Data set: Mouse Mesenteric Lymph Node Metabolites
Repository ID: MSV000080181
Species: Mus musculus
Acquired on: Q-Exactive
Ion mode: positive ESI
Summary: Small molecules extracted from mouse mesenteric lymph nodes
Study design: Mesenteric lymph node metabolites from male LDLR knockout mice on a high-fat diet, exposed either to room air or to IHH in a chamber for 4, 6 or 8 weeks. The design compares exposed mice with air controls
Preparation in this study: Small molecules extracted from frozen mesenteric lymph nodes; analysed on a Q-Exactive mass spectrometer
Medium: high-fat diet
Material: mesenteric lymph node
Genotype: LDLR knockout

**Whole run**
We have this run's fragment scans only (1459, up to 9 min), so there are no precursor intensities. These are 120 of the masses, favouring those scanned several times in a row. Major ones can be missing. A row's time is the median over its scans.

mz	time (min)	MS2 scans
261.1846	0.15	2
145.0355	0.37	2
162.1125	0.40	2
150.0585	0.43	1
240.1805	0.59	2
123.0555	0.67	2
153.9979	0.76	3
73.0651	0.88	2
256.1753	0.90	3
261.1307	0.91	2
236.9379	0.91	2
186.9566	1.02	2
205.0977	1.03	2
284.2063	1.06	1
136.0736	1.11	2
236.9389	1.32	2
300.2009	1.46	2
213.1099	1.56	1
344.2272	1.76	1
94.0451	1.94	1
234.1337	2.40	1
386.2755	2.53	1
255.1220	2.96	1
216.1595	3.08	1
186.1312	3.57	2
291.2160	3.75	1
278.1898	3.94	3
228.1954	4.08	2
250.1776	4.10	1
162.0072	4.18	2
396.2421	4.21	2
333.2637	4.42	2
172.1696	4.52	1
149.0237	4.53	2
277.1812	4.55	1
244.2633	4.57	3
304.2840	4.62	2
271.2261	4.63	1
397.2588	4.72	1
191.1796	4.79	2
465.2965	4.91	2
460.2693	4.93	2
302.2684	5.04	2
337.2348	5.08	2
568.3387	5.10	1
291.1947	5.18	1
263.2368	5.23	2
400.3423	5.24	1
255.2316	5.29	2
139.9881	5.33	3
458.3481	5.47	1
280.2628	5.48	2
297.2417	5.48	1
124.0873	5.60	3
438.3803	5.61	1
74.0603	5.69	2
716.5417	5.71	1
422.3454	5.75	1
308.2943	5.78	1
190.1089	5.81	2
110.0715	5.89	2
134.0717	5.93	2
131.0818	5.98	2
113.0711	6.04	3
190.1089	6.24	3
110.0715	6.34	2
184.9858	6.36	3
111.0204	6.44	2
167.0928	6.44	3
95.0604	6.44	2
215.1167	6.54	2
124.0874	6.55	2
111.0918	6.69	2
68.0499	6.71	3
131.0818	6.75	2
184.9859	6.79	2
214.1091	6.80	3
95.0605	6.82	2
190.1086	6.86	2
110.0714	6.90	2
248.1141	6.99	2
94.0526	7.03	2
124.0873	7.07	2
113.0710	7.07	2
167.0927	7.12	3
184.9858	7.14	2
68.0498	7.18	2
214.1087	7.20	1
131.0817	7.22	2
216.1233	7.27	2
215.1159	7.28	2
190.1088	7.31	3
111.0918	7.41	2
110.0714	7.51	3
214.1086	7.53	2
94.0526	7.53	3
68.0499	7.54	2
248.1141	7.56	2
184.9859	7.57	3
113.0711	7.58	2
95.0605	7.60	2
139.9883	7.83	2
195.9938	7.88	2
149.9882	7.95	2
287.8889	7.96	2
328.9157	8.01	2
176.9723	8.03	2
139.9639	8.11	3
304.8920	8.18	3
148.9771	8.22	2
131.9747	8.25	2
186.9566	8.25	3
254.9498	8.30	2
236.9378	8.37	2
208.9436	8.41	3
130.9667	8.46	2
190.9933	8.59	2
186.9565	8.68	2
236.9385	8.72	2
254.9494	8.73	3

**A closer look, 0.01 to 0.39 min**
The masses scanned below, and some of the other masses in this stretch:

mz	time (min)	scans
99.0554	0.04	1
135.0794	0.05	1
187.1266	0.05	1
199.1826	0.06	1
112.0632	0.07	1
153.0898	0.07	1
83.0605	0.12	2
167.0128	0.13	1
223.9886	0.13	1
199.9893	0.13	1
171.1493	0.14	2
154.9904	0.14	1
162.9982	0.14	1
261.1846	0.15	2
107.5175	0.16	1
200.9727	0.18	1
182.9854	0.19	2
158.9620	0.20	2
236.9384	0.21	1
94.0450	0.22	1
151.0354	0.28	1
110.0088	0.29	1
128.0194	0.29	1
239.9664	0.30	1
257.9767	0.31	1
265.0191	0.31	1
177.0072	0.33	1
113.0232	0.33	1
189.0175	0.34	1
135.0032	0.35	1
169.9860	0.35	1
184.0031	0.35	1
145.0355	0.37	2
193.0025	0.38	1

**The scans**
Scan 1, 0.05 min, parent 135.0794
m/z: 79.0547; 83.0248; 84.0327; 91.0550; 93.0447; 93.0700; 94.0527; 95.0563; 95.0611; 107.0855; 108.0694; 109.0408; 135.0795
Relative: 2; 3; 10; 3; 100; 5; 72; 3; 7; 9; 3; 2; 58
Best ion formula, uncertain: C9H11O+. Another ion of the same compound would help confirm this. Some main peaks are unassigned, so the spectrum may be mixed.

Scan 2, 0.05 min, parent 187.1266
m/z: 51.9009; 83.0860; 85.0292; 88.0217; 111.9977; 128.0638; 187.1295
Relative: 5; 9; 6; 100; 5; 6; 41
[M+H]+ of C9H18N2S, probably 3-cyclohexyl-1,1-dimethylthiourea, CN(C)C(=S)NC1CCCCC1. Estimated probability 0.74.
Structure candidates for C9H18N2S [M+H]+, most likely first:
3-cyclohexyl-1,1-dimethylthiourea, CN(C)C(=S)NC1CCCCC1, p=0.74
none of these, p=0.26
Peak formulas, by exact mass:
m/z 83.0860 C6H11+ from *C1CCCCC1
m/z 88.0217 C3H6NS+ (C6H13N lost)

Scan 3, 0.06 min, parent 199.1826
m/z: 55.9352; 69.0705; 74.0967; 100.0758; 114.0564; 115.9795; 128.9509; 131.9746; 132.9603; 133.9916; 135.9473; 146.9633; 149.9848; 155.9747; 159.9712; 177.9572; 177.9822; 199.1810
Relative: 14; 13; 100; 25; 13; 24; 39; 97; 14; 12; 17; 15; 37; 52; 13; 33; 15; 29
Low-mass fragments fit 74.0967 C4H12N+, 69.0705 C5H9+. Formula: undetermined. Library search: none.

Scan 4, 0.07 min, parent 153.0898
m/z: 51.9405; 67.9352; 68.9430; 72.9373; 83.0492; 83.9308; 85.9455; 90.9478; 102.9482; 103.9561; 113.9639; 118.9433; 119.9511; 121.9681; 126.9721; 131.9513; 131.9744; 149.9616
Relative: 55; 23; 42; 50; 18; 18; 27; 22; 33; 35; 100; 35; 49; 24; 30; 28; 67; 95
Reads as inorganic or metal-containing ion. Estimated probability 0.80.

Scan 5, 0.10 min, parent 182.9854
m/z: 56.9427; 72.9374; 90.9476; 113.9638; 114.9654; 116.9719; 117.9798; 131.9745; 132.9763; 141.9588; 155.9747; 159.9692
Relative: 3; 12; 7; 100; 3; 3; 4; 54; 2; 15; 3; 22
Reads as inorganic or metal-containing ion. Estimated probability 0.80.

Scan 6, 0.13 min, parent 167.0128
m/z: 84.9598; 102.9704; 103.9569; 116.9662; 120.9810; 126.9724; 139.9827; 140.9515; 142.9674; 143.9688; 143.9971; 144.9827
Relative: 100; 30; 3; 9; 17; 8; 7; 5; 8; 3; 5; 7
Reads as inorganic or metal-containing ion. Estimated probability 0.80.

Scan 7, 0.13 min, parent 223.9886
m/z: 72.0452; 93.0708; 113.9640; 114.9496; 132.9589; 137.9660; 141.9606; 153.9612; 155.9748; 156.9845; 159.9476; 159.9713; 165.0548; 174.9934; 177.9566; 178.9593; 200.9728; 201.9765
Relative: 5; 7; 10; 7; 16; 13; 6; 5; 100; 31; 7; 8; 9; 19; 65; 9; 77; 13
Reads as inorganic or metal-containing ion. Estimated probability 0.80.

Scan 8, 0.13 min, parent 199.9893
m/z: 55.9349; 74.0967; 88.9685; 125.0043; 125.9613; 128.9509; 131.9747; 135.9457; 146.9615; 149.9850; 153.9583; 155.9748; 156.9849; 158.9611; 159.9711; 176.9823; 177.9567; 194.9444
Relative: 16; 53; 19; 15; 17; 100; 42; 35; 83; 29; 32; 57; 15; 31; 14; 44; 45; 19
Reads as inorganic or metal-containing ion. Estimated probability 0.80.

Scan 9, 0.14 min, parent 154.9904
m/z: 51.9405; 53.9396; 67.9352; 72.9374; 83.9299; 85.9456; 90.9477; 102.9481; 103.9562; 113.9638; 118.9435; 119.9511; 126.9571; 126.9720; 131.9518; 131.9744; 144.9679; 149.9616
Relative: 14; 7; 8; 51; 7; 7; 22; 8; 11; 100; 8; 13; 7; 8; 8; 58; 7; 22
Reads as inorganic or metal-containing ion. Estimated probability 0.80.

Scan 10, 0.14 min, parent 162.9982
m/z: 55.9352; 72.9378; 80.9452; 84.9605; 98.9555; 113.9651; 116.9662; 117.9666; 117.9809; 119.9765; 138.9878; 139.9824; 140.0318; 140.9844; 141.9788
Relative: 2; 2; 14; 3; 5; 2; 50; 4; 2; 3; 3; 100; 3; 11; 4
Reads as inorganic or metal-containing ion. Estimated probability 0.80.

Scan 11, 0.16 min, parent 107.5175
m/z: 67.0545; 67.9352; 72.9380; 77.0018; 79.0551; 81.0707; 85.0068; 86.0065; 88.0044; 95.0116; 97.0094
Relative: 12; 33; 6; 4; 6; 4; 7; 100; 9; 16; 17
Formula: undetermined. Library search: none.

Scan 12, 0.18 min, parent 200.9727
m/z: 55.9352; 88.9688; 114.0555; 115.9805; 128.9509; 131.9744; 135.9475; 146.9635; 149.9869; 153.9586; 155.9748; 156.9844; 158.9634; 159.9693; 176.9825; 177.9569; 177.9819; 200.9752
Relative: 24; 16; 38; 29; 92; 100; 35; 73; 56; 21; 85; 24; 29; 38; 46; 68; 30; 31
Neutral losses: C2H2O to 158.9634. Formula: undetermined. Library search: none.

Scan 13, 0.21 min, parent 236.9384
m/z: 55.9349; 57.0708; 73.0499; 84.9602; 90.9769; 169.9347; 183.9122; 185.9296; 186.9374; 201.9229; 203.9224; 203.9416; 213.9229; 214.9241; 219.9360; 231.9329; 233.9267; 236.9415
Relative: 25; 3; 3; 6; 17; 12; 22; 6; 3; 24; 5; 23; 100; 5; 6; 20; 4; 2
Reads as inorganic or metal-containing ion. Estimated probability 0.80.

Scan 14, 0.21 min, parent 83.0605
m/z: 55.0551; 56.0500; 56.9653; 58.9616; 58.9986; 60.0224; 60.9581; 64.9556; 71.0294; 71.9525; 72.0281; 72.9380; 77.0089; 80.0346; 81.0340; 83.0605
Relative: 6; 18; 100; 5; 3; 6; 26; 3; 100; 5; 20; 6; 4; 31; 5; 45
Ion formula C4H7N2+; adduct and structure open. This scan alone may not settle the call. Some main peaks are unassigned, so the spectrum may be mixed.

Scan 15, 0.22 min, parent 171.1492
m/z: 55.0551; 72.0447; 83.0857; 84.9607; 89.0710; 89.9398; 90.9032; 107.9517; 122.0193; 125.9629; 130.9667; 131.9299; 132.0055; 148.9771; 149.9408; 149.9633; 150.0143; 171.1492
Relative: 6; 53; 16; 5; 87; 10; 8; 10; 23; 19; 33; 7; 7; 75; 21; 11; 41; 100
Best ion formula, uncertain: C9H19N2O+. This scan alone may not settle the call.

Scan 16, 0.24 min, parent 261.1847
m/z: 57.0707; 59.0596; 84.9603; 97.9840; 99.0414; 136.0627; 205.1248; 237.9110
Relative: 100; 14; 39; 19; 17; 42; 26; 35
Low-mass fragments fit 59.0596 C2H7N2+, 57.0707 C4H9+. Formula: undetermined. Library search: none.

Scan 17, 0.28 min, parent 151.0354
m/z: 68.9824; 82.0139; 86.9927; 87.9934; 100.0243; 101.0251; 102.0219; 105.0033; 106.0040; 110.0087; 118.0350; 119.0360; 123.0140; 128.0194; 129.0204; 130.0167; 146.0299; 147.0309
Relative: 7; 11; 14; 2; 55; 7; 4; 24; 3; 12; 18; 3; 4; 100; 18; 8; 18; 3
Likely magnesium adduct ion: MgC5H7N2O2+. Estimated probability 0.79.

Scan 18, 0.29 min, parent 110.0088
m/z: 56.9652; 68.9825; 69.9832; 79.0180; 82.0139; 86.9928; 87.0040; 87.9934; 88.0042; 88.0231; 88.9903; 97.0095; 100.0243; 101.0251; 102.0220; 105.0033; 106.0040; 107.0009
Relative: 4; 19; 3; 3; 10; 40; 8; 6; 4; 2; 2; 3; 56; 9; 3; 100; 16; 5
Likely magnesium adduct ion: MgC3H4NO2+. Estimated probability 0.96.

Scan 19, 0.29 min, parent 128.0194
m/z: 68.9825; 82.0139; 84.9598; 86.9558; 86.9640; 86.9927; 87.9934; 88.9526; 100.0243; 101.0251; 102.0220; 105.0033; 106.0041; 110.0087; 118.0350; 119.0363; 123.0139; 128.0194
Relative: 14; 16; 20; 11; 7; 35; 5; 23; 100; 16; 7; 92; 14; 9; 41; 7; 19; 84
Likely magnesium adduct ion: MgC3H6NO3+. Estimated probability 0.73.

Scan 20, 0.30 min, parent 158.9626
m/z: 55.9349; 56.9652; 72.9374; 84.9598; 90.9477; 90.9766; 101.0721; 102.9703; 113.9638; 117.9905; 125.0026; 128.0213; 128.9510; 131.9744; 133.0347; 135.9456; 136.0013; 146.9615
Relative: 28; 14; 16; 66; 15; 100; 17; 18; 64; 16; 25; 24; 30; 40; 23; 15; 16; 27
Reads as salt cluster ion. This scan alone may not settle the call. Estimated probability 0.89.

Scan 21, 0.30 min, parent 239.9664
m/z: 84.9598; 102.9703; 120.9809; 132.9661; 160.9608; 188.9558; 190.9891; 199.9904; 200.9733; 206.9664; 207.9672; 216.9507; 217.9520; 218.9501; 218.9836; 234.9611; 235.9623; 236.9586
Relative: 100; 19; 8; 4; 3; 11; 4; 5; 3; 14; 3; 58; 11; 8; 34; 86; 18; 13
Reads as inorganic or metal-containing ion. Estimated probability 0.80.

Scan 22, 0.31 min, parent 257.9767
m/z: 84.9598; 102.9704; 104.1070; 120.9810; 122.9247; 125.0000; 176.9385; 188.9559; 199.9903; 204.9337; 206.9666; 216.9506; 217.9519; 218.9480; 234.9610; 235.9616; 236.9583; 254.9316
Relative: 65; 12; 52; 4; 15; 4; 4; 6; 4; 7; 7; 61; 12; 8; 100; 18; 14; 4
Reads as inorganic or metal-containing ion. Estimated probability 0.80.

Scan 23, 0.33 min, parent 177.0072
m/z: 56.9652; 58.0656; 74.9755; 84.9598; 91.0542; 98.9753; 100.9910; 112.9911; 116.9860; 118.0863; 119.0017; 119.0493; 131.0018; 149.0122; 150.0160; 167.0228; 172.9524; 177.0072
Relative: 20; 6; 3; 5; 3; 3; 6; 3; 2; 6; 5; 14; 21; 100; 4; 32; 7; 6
Likely calcium adduct ion: CaC4H9O5+. Estimated probability 0.97.

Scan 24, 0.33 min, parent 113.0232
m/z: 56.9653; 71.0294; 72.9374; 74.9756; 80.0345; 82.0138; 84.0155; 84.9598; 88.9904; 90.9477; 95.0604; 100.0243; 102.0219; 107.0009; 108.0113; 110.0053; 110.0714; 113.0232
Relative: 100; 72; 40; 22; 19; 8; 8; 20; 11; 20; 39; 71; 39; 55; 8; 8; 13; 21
Best ion formula, uncertain: C5H5O3+. The call may need more than this one scan. Some main peaks are unassigned, so the spectrum may be mixed.

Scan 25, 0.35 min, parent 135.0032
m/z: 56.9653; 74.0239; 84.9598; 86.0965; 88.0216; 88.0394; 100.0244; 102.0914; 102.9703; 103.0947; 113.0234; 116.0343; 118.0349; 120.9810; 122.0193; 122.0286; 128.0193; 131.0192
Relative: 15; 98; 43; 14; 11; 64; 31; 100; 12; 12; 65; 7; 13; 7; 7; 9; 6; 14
Formula: undetermined. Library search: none.

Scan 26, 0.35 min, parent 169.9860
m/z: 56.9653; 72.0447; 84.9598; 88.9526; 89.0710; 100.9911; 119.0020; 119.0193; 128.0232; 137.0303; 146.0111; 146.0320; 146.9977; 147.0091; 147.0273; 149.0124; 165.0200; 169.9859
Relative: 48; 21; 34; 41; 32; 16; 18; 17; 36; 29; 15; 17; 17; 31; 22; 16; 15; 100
Formula: undetermined. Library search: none.

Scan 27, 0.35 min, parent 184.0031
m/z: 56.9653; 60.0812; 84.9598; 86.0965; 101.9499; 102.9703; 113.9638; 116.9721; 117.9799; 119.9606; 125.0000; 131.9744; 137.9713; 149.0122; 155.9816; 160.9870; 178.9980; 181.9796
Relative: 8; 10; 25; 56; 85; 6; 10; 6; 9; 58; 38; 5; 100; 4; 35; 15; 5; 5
Formula: undetermined. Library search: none.

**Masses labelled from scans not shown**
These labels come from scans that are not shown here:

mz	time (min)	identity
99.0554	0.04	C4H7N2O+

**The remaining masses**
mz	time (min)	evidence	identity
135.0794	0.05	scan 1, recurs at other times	tentatively C9H11O+ (the spectrum may be mixed) (perhaps background, or a peak's tail)
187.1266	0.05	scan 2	likely 3-cyclohexyl-1,1-dimethylthiourea, C9H18N2S [M+H]+
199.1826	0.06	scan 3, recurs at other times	unassigned (perhaps background, or a peak's tail)
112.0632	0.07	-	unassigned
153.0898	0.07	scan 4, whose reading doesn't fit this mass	unassigned
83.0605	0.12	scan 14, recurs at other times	probably C4H7N2+ (the spectrum may be mixed) (perhaps background, or a peak's tail)
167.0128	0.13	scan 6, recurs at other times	probably an inorganic or metal-containing ion (perhaps background, or a peak's tail)
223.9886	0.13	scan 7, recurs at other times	probably an inorganic or metal-containing ion (perhaps background, or a peak's tail)
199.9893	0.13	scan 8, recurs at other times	probably an inorganic or metal-containing ion (perhaps background, or a peak's tail)
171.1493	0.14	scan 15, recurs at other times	tentatively C9H19N2O+ (perhaps background, or a peak's tail)
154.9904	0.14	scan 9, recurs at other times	probably an inorganic or metal-containing ion (perhaps background, or a peak's tail)
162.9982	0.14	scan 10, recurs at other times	probably an inorganic or metal-containing ion (perhaps background, or a peak's tail)
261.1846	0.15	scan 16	unassigned
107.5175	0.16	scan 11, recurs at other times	unassigned (perhaps background, or a peak's tail)
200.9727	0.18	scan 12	unassigned
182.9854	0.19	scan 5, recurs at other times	probably an inorganic or metal-containing ion (perhaps background, or a peak's tail)
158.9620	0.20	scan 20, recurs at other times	probably a salt cluster ion (perhaps background, or a peak's tail)
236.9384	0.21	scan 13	probably an inorganic or metal-containing ion
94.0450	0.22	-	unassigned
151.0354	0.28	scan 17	probably a magnesium adduct ion
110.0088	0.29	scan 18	probably a magnesium adduct ion
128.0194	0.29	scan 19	probably a magnesium adduct ion
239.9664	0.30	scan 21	probably an inorganic or metal-containing ion
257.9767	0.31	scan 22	probably an inorganic or metal-containing ion
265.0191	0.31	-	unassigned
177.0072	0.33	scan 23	probably a calcium adduct ion
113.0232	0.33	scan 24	tentatively C5H5O3+ (the spectrum may be mixed)
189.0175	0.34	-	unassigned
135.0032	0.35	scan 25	unassigned
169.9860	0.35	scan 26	unassigned
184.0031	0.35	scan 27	unassigned
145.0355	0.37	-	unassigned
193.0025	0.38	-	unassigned